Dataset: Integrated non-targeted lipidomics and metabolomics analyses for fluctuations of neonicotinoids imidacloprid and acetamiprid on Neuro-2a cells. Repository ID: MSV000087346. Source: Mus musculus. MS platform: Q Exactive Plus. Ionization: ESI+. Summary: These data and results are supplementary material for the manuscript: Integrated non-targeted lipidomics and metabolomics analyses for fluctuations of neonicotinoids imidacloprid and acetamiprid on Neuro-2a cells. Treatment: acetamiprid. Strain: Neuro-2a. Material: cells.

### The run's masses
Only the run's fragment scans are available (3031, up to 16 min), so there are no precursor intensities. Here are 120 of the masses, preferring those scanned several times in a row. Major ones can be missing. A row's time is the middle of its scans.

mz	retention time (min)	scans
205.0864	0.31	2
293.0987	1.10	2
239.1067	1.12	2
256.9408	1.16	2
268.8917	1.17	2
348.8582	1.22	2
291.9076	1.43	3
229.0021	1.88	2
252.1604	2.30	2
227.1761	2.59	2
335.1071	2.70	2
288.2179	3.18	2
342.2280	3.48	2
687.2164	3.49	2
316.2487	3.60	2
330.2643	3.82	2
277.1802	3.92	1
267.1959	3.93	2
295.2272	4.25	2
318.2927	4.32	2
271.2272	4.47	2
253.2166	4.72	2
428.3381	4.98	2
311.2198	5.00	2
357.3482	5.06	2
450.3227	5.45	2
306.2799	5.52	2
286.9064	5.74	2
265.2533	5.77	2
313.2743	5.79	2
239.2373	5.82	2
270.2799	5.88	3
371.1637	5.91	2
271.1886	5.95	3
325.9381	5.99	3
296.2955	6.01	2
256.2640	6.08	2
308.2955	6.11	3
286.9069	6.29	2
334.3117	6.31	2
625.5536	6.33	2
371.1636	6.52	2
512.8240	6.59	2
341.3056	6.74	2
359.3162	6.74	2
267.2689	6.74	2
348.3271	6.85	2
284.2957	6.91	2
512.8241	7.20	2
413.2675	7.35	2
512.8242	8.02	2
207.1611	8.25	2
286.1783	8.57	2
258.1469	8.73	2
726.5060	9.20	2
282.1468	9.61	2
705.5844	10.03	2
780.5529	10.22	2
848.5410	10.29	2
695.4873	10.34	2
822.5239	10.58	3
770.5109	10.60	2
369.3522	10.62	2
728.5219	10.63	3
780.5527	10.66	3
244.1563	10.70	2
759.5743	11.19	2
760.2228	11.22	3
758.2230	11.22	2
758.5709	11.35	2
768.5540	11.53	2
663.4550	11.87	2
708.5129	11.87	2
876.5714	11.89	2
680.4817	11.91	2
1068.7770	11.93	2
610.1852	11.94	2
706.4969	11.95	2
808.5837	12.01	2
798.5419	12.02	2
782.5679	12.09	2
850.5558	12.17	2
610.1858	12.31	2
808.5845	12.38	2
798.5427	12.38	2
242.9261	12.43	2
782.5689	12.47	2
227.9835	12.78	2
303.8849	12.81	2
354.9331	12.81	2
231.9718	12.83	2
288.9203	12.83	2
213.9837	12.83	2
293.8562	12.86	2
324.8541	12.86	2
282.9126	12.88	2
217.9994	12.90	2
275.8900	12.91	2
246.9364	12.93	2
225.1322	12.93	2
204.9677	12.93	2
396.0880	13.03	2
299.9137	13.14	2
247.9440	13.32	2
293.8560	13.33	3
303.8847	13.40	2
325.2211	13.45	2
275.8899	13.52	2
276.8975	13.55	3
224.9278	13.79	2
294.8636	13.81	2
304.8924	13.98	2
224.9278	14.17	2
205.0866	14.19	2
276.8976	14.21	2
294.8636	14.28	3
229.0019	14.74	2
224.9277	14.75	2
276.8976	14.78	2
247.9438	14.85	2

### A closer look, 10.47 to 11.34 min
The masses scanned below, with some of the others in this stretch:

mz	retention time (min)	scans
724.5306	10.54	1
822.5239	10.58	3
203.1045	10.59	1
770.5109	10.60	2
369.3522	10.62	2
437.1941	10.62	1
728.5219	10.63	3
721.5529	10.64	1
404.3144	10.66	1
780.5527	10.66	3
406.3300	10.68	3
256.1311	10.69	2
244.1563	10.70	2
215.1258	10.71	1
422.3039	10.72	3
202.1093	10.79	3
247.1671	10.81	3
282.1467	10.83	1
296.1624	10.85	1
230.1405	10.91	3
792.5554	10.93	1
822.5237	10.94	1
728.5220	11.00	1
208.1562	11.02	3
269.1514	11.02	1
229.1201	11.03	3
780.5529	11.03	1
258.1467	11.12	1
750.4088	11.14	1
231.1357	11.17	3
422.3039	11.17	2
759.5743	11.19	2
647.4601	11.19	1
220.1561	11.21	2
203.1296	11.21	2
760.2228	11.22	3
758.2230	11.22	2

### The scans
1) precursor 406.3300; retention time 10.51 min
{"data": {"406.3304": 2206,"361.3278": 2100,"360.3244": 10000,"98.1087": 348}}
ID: Ion formula probably C23H45NNaO3+. This scan alone may not settle the call.
Fragment ions:
m/z 406.3304 C23H45NNaO3+ precursor
m/z 360.3244 C22H43NNaO+ (loss of CH2O2)
Possible structures for C23H45NO3 [M+Na]+ (probability):
Serinolamide A, CCCCCCCCCCCCCC=CCCC(=O)N(C)C(CO)COC, p=0.21
11-(dodecanoylamino)undecanoic acid, CCCCCCCCCCCC(=O)NCCCCCCCCCCC(=O)O, p=0.04
not listed, p=0.75

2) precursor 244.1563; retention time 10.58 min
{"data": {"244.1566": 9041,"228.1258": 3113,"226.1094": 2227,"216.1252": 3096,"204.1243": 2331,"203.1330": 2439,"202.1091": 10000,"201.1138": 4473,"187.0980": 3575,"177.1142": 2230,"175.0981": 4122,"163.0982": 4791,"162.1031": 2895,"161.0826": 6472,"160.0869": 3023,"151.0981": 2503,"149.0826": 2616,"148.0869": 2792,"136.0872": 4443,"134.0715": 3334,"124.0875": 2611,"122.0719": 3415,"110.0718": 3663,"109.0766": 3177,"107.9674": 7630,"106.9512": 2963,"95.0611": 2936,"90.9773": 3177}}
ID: Precursor loses C2H4 to 216.1252, C3H6 to 202.1091. Fragments with one fitting formula: 162.1031 C9H12N3+, 149.0826 C7H9N4+, 136.0872 C7H10N3+, 134.0715 C7H8N3+, 124.0875 C6H10N3+, 122.0719 C6H8N3+, 110.0718 C5H8N3+, 109.0766 C6H9N2+, 95.0611 C5H7N2+. Often a marker: 110.0718 (histidine immonium); isomers are possible.

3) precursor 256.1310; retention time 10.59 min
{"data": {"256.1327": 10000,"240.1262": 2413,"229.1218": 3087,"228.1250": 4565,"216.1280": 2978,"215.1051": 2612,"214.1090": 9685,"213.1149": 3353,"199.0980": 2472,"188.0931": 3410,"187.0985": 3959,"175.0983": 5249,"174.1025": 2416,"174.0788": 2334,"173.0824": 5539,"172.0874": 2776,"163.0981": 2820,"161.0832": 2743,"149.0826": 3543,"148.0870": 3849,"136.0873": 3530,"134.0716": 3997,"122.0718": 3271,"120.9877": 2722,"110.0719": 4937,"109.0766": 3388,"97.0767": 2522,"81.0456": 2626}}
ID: Precursor loses HCN to 229.1218. Fragments with one fitting formula: 161.0832 C8H9N4+, 149.0826 C7H9N4+, 148.0870 C8H10N3+, 136.0873 C7H10N3+, 134.0716 C7H8N3+, 122.0718 C6H8N3+, 110.0719 C5H8N3+, 109.0766 C6H9N2+, 97.0767 C5H9N2+, 81.0456 C4H5N2+. Often a marker: 110.0719 (histidine immonium); isomers are possible.

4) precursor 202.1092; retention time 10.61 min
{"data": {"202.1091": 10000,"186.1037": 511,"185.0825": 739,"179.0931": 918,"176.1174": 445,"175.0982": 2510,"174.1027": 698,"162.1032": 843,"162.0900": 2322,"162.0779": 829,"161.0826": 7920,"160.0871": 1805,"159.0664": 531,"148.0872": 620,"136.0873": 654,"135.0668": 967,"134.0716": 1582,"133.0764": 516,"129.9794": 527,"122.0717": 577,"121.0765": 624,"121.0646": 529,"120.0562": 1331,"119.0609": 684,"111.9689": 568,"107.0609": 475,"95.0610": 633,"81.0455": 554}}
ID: The ion is C10H12N5+. This scan alone may not settle the call.
Fragment ions:
m/z 202.1091 C10H12N5+ precursor
m/z 185.0825 C10H9N4+ (loss of NH3)
m/z 175.0982 C9H11N4+ (loss of HCN)
m/z 162.1032 C9H12N3+ (loss of CN2)
m/z 162.0900 C8H10N4+•
m/z 162.0779 C7H8N5+ (loss of C3H4)
m/z 161.0826 C8H9N4+ (loss of C2H3N)
m/z 160.0871 C9H10N3+ (loss of CH2N2)
m/z 159.0664 C8H7N4+ (loss of C2H5N)
m/z 148.0872 C8H10N3+ (loss of C2H2N2)
m/z 136.0873 C7H10N3+ (loss of C3H2N2)
m/z 135.0668 C6H7N4+ (loss of C4H5N)
m/z 134.0716 C7H8N3+ (loss of C3H4N2)
m/z 133.0764 C8H9N2+ (loss of C2H3N3)
m/z 122.0717 C6H8N3+ (loss of C4H4N2)
m/z 121.0765 C7H9N2+ (loss of C3H3N3)
m/z 120.0562 C6H6N3+ (loss of C4H6N2)
m/z 119.0609 C7H7N2+ (loss of C3H5N3)
m/z 107.0609 C6H7N2+ (loss of C4H5N3)
m/z 95.0610 C5H7N2+ (loss of C5H5N3)
m/z 81.0455 C4H5N2+ (loss of C6H7N3)

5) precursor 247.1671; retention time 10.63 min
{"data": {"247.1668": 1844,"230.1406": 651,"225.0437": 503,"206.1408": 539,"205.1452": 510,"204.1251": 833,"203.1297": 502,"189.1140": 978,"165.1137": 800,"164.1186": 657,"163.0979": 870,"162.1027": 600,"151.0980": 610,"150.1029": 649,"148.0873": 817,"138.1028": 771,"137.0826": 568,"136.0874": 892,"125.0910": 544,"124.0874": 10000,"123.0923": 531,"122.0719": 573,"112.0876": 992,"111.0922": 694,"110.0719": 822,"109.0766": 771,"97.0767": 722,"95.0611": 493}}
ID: Ion formula probably C12H19N6+.
Fragment ions:
m/z 247.1668 C12H19N6+ precursor
m/z 230.1406 C12H16N5+ (loss of NH3)
m/z 206.1408 C10H16N5+ (loss of C2H3N)
m/z 205.1452 C11H17N4+ (loss of CH2N2)
m/z 204.1251 C10H14N5+ (loss of C2H5N)
m/z 203.1297 C11H15N4+ (loss of CH4N2)
m/z 189.1140 C10H13N4+ (loss of C2H6N2)
m/z 165.1137 C8H13N4+ (loss of C4H6N2)
m/z 164.1186 C9H14N3+ (loss of C3H5N3)
m/z 163.0979 C8H11N4+ (loss of C4H8N2)
m/z 162.1027 C9H12N3+ (loss of C3H7N3)
m/z 151.0980 C7H11N4+ (loss of C5H8N2)
m/z 150.1029 C8H12N3+ (loss of C4H7N3)
m/z 148.0873 C8H10N3+ (loss of C4H9N3)
m/z 138.1028 C7H12N3+ (loss of C5H7N3)
m/z 137.0826 C6H9N4+ (loss of C6H10N2)
m/z 136.0874 C7H10N3+ (loss of C5H9N3)
m/z 124.0874 C6H10N3+ (loss of C6H9N3)
m/z 123.0923 C7H11N2+ (loss of C5H8N4)
m/z 122.0719 C6H8N3+ (loss of C6H11N3)
m/z 112.0876 C5H10N3+ (loss of C7H9N3)
m/z 111.0922 C6H11N2+ (loss of C6H8N4)
m/z 110.0719 C5H8N3+ (loss of C7H11N3)
m/z 109.0766 C6H9N2+ (loss of C6H10N4)
m/z 97.0767 C5H9N2+ (loss of C7H10N4)
m/z 95.0611 C5H7N2+ (loss of C7H12N4)

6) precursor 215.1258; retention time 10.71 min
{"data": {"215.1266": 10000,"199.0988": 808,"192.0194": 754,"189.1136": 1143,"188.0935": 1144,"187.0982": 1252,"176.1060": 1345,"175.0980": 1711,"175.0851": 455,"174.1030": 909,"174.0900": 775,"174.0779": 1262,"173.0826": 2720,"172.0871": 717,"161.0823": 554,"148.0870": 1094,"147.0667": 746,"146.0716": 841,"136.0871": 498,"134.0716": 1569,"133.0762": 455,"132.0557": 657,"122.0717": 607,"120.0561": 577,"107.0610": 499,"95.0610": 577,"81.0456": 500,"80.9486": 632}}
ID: Fragments with one fitting formula: 148.0870 C8H10N3+, 136.0871 C7H10N3+, 134.0716 C7H8N3+, 133.0762 C8H9N2+, 122.0717 C6H8N3+, 120.0561 C6H6N3+, 107.0610 C6H7N2+, 95.0610 C5H7N2+, 81.0456 C4H5N2+.

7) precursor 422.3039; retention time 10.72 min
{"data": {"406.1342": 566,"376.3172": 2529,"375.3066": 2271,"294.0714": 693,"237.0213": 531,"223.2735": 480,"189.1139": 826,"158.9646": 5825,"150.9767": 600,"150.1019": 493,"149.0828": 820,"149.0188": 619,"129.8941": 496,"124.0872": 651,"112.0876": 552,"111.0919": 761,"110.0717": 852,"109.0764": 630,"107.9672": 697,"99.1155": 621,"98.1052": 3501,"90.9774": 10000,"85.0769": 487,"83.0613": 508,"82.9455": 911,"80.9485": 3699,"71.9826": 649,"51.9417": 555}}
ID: The ion is C23H45KNO3+. This ion alone may not settle the call. Some main peaks are unassigned, so the spectrum may be mixed.

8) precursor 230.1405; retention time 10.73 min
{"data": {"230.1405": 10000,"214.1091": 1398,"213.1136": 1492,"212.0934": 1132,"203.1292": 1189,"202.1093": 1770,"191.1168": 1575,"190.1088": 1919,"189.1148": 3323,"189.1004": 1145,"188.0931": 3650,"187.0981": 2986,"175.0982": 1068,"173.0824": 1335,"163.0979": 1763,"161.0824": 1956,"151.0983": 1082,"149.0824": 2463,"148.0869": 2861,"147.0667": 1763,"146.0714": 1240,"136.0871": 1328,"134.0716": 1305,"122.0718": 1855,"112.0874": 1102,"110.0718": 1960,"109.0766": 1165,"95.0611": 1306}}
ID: Ion formula probably C12H16N5+. This ion alone may not settle the call.
Fragment ions:
m/z 230.1405 C12H16N5+ precursor
m/z 214.1091 C11H12N5+ (loss of CH4)
m/z 213.1136 C12H13N4+ (loss of NH3)
m/z 203.1292 C11H15N4+ (loss of HCN)
m/z 202.1093 C10H12N5+ (loss of C2H4)
m/z 191.1168 C9H13N5+•
m/z 190.1088 C9H12N5+ (loss of C3H4)
m/z 189.1148 C10H13N4+ (loss of C2H3N)
m/z 188.0931 C9H10N5+ (loss of C3H6)
m/z 187.0981 C10H11N4+ (loss of C2H5N)
m/z 175.0982 C9H11N4+ (loss of C3H5N)
m/z 173.0824 C9H9N4+ (loss of C3H7N)
m/z 163.0979 C8H11N4+ (loss of C4H5N)
m/z 161.0824 C8H9N4+ (loss of C4H7N)
m/z 151.0983 C7H11N4+ (loss of C5H5N)
m/z 149.0824 C7H9N4+ (loss of C5H7N)
m/z 148.0869 C8H10N3+ (loss of C4H6N2)
m/z 147.0667 C7H7N4+ (loss of C5H9N)
m/z 146.0714 C8H8N3+ (loss of C4H8N2)
m/z 136.0871 C7H10N3+ (loss of C5H6N2)
m/z 134.0716 C7H8N3+ (loss of C5H8N2)
m/z 122.0718 C6H8N3+ (loss of C6H8N2)
m/z 112.0874 C5H10N3+ (loss of C7H6N2)
m/z 110.0718 C5H8N3+ (loss of C7H8N2)
m/z 109.0766 C6H9N2+ (loss of C6H7N3)
m/z 95.0611 C5H7N2+ (loss of C7H9N3)

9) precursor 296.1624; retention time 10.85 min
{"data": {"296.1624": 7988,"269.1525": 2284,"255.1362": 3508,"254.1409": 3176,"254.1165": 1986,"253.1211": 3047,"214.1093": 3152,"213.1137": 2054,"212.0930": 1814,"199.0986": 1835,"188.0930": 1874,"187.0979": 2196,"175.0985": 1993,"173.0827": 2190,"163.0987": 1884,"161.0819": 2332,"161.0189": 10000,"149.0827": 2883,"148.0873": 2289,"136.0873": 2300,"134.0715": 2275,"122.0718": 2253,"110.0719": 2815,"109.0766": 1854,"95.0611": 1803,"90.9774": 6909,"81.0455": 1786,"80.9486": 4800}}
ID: Precursor loses HCN to 269.1525, C3H6 to 254.1165. Fragments with one fitting formula: 163.0987 C8H11N4+, 161.0819 C7H13O4+, 149.0827 C7H9N4+, 148.0873 C8H10N3+, 136.0873 C7H10N3+, 134.0715 C7H8N3+, 122.0718 C6H8N3+, 110.0719 C5H8N3+, 109.0766 C6H9N2+, 95.0611 C5H7N2+, 81.0455 C4H5N2+. Often a marker: 110.0719 (histidine immonium); isomers are possible.

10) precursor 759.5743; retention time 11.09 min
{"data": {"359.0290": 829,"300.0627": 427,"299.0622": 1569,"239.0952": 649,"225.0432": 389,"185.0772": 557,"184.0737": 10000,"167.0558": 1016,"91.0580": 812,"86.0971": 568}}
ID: Probably PC 34:2, C42H80NO8P, as [M+H]+. The selected precursor is its M+1 isotope peak.

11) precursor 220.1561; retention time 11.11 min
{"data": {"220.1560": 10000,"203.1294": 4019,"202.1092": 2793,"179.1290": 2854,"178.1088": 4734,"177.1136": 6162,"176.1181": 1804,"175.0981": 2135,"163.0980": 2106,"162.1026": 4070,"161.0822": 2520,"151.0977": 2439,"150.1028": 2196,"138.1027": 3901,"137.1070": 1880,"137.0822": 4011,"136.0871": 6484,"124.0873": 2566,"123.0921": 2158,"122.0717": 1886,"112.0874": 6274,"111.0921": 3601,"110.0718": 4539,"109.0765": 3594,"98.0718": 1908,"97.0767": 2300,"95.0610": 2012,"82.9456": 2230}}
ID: Ion formula probably C11H18N5+.
Fragment ions:
m/z 220.1560 C11H18N5+ precursor
m/z 203.1294 C11H15N4+ (loss of NH3)
m/z 179.1290 C9H15N4+ (loss of C2H3N)
m/z 178.1088 C8H12N5+ (loss of C3H6)
m/z 176.1181 C10H14N3+ (loss of CH4N2)
m/z 175.0981 C9H11N4+ (loss of C2H7N)
m/z 163.0980 C8H11N4+ (loss of C3H7N)
m/z 162.1026 C9H12N3+ (loss of C2H6N2)
m/z 161.0822 C8H9N4+ (loss of C3H9N)
m/z 151.0977 C7H11N4+ (loss of C4H7N)
m/z 150.1028 C8H12N3+ (loss of C3H6N2)
m/z 138.1027 C7H12N3+ (loss of C4H6N2)
m/z 137.1070 C8H13N2+ (loss of C3H5N3)
m/z 137.0822 C6H9N4+ (loss of C5H9N)
m/z 136.0871 C7H10N3+ (loss of C4H8N2)
m/z 124.0873 C6H10N3+ (loss of C5H8N2)
m/z 123.0921 C7H11N2+ (loss of C4H7N3)
m/z 122.0717 C6H8N3+ (loss of C5H10N2)
m/z 112.0874 C5H10N3+ (loss of C6H8N2)
m/z 111.0921 C6H11N2+ (loss of C5H7N3)
m/z 110.0718 C5H8N3+ (loss of C6H10N2)
m/z 109.0765 C6H9N2+ (loss of C5H9N3)
m/z 98.0718 C4H8N3+ (loss of C7H10N2)
m/z 97.0767 C5H9N2+ (loss of C6H9N3)
m/z 95.0610 C5H7N2+ (loss of C6H11N3)

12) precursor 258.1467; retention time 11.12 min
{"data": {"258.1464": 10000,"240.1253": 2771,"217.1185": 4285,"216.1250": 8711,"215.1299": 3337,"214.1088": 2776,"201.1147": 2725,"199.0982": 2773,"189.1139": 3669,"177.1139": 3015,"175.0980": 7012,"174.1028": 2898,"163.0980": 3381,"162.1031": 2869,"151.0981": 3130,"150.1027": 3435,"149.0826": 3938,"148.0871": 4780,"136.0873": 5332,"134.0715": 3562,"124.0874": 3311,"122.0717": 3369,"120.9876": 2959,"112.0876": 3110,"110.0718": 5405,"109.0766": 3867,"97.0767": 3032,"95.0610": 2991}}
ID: Ion formula probably C12H16N7+. This ion alone may not settle the call.
Fragment ions:
m/z 258.1464 C12H16N7+ precursor
m/z 216.1250 C11H14N5+ (loss of CH2N2)
m/z 214.1088 C11H12N5+ (loss of CH4N2)
m/z 201.1147 C11H13N4+ (loss of CH3N3)
m/z 199.0982 C11H11N4+ (loss of CH5N3)
m/z 189.1139 C10H13N4+ (loss of C2H3N3)
m/z 175.0980 C9H11N4+ (loss of C3H5N3)
m/z 174.1028 C10H12N3+ (loss of C2H4N4)
m/z 163.0980 C8H11N4+ (loss of C4H5N3)
m/z 162.1031 C9H12N3+ (loss of C3H4N4)
m/z 151.0981 C7H11N4+ (loss of C5H5N3)
m/z 150.1027 C8H12N3+ (loss of C4H4N4)
m/z 149.0826 C7H9N4+ (loss of C5H7N3)
m/z 148.0871 C8H10N3+ (loss of C4H6N4)
m/z 136.0873 C7H10N3+ (loss of C5H6N4)
m/z 134.0715 C7H8N3+ (loss of C5H8N4)
m/z 124.0874 C6H10N3+ (loss of C6H6N4)
m/z 122.0717 C6H8N3+ (loss of C6H8N4)
m/z 112.0876 C5H10N3+ (loss of C7H6N4)
m/z 110.0718 C5H8N3+ (loss of C7H8N4)
m/z 109.0766 C6H9N2+ (loss of C6H7N5)
m/z 97.0767 C5H9N2+ (loss of C7H7N5)
m/z 95.0610 C5H7N2+ (loss of C7H9N5)

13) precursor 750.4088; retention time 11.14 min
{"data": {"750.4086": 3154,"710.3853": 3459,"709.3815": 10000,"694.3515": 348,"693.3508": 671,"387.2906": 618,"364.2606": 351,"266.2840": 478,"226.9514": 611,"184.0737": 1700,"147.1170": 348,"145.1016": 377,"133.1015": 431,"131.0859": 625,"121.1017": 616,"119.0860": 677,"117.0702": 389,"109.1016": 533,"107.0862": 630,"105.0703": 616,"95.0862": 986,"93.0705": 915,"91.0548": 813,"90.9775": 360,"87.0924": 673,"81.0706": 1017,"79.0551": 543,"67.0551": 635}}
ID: Fragments with one fitting formula: 131.0859 C10H11+, 121.1017 C9H13+, 119.0860 C9H11+, 109.1016 C8H13+, 107.0862 C8H11+, 105.0703 C8H9+, 95.0862 C7H11+, 93.0705 C7H9+, 91.0548 C7H7+, 87.0924 C4H11N2+, 81.0706 C6H9+, 79.0551 C6H7+, 67.0551 C5H7+.

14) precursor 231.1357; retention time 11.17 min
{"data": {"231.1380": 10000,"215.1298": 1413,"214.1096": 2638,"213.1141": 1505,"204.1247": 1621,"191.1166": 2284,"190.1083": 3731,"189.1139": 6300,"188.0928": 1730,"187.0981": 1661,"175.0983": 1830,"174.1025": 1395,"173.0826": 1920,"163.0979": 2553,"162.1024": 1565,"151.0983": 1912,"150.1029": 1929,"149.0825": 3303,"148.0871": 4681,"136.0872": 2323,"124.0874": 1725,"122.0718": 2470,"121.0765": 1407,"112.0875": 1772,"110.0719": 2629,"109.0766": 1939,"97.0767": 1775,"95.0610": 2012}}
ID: Precursor loses NH3 to 214.1096, HCN to 204.1247. Fragments with one fitting formula: 151.0983 C7H11N4+, 150.1029 C8H12N3+, 148.0871 C8H10N3+, 136.0872 C7H10N3+, 124.0874 C6H10N3+, 122.0718 C6H8N3+, 112.0875 C5H10N3+, 110.0719 C5H8N3+, 109.0766 C6H9N2+, 97.0767 C5H9N2+, 95.0610 C5H7N2+. Often a marker: 110.0719 (histidine immonium); isomers are possible.

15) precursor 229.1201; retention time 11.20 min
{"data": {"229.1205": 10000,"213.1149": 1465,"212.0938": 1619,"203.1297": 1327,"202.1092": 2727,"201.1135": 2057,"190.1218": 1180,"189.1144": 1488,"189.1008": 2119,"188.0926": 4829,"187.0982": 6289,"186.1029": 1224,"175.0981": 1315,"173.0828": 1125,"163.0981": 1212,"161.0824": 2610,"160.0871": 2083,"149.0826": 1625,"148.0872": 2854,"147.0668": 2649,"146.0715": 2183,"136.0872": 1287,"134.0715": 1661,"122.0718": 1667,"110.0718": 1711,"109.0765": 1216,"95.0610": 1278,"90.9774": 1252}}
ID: Ion formula probably C11H13N6+. The call may need more than this one scan.
Fragment ions:
m/z 229.1205 C11H13N6+ precursor
m/z 212.0938 C11H10N5+ (loss of NH3)
m/z 202.1092 C10H12N5+ (loss of HCN)
m/z 189.1144 C10H13N4+ (loss of CN2)
m/z 187.0982 C10H11N4+ (loss of CH2N2)
m/z 175.0981 C9H11N4+ (loss of C2H2N2)
m/z 173.0828 C9H9N4+ (loss of C2H4N2)
m/z 163.0981 C8H11N4+ (loss of C3H2N2)
m/z 161.0824 C8H9N4+ (loss of C3H4N2)
m/z 160.0871 C9H10N3+ (loss of C2H3N3)
m/z 149.0826 C7H9N4+ (loss of C4H4N2)
m/z 148.0872 C8H10N3+ (loss of C3H3N3)
m/z 147.0668 C7H7N4+ (loss of C4H6N2)
m/z 146.0715 C8H8N3+ (loss of C3H5N3)
m/z 136.0872 C7H10N3+ (loss of C4H3N3)
m/z 134.0715 C7H8N3+ (loss of C4H5N3)
m/z 122.0718 C6H8N3+ (loss of C5H5N3)
m/z 110.0718 C5H8N3+ (loss of C6H5N3)
m/z 109.0765 C6H9N2+ (loss of C5H4N4)
m/z 95.0610 C5H7N2+ (loss of C6H6N4)

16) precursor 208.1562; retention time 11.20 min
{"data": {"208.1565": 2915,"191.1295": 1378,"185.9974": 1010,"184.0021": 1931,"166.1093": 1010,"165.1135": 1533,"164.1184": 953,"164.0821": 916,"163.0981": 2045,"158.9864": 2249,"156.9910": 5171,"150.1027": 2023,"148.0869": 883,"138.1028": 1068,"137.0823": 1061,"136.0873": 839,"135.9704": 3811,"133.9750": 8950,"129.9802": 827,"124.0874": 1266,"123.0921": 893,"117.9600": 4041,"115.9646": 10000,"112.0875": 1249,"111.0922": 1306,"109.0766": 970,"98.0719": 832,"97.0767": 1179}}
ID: Ion formula probably C10H18N5+. The call may need more than this one scan. Some main peaks are unassigned, so the spectrum may be mixed.

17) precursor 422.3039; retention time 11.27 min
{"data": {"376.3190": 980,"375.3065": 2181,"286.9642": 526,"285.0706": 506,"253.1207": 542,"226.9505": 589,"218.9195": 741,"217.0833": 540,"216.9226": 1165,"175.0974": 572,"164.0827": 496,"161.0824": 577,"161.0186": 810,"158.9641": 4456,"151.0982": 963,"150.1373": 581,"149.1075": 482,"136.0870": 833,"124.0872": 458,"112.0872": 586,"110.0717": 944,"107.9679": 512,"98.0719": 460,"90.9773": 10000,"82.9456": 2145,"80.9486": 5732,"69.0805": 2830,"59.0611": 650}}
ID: Fragments with one fitting formula: 136.0870 C7H10N3+, 112.0872 C5H10N3+, 110.0717 C5H8N3+, 59.0611 C2H7N2+.

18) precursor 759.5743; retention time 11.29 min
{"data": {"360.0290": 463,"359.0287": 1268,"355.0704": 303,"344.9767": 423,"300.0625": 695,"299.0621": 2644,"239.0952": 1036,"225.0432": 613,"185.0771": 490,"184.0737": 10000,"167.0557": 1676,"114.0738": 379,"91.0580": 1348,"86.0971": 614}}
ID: Probably PC 34:2, C42H80NO8P, as [M+H]+. The selected precursor is its M+1 isotope peak.

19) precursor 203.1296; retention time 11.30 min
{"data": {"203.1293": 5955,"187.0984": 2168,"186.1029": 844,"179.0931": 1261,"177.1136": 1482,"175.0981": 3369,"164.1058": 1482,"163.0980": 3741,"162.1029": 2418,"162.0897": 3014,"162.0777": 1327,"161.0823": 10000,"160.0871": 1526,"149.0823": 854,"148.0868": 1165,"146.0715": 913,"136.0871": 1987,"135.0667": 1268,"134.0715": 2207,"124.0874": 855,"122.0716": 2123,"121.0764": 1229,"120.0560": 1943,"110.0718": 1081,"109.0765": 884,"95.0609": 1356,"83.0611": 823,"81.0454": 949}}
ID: Ion formula probably C11H15N4+. The call may need more than this one scan.
Fragment ions:
m/z 203.1293 C11H15N4+ precursor
m/z 187.0984 C10H11N4+ (loss of CH4)
m/z 186.1029 C11H12N3+ (loss of NH3)
m/z 175.0981 C9H11N4+ (loss of C2H4)
m/z 164.1058 C8H12N4+•
m/z 163.0980 C8H11N4+ (loss of C3H4)
m/z 162.1029 C9H12N3+ (loss of C2H3N)
m/z 161.0823 C8H9N4+ (loss of C3H6)
m/z 160.0871 C9H10N3+ (loss of C2H5N)
m/z 149.0823 C7H9N4+ (loss of C4H6)
m/z 148.0868 C8H10N3+ (loss of C3H5N)
m/z 146.0715 C8H8N3+ (loss of C3H7N)
m/z 136.0871 C7H10N3+ (loss of C4H5N)
m/z 135.0667 C6H7N4+ (loss of C5H8)
m/z 134.0715 C7H8N3+ (loss of C4H7N)
m/z 124.0874 C6H10N3+ (loss of C5H5N)
m/z 122.0716 C6H8N3+ (loss of C5H7N)
m/z 121.0764 C7H9N2+ (loss of C4H6N2)
m/z 120.0560 C6H6N3+ (loss of C5H9N)
m/z 110.0718 C5H8N3+ (loss of C6H7N)
m/z 109.0765 C6H9N2+ (loss of C5H6N2)
m/z 95.0609 C5H7N2+ (loss of C6H8N2)
m/z 83.0611 C4H7N2+ (loss of C7H8N2)
m/z 81.0454 C4H5N2+ (loss of C7H10N2)

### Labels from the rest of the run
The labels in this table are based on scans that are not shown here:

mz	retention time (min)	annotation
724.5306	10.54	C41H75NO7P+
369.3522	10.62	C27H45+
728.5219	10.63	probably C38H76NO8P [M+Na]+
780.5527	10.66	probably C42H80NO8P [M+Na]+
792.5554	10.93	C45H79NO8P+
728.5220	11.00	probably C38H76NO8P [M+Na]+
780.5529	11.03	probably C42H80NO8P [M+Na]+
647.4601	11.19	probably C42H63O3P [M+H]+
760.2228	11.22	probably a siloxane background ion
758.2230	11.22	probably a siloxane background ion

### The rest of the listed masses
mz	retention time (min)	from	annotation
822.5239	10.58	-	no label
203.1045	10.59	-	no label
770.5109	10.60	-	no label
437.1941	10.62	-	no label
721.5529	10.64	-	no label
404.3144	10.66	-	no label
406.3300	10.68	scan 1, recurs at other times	tentatively C23H45NNaO3+ (perhaps background, or a peak's tail)
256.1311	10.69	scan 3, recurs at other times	no label (perhaps background, or a peak's tail)
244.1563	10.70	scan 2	no label
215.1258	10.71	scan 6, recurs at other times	no label (perhaps background, or a peak's tail)
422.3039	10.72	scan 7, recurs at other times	probably C23H45KNO3+ (the spectrum may be mixed) (perhaps background, or a peak's tail)
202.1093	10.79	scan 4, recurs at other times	probably C10H12N5+ (perhaps background, or a peak's tail)
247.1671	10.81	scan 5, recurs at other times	tentatively C12H19N6+ (perhaps background, or a peak's tail)
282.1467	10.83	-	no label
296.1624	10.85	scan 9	no label
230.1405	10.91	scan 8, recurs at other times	tentatively C12H16N5+ (perhaps background, or a peak's tail)
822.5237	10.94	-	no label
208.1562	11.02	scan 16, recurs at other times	tentatively C10H18N5+ (the spectrum may be mixed) (perhaps background, or a peak's tail)
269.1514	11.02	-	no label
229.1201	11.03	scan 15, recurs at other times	tentatively C11H13N6+ (perhaps background, or a peak's tail)
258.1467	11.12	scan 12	tentatively C12H16N7+
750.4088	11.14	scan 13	no label
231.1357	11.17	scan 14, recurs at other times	no label (perhaps background, or a peak's tail)
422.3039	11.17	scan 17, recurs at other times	no label (perhaps background, or a peak's tail)
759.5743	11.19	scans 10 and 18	perhaps an isotope peak of C42H81NO8P+
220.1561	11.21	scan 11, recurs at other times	tentatively C11H18N5+ (perhaps background, or a peak's tail)
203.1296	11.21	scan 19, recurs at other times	tentatively C11H15N4+ (perhaps background, or a peak's tail)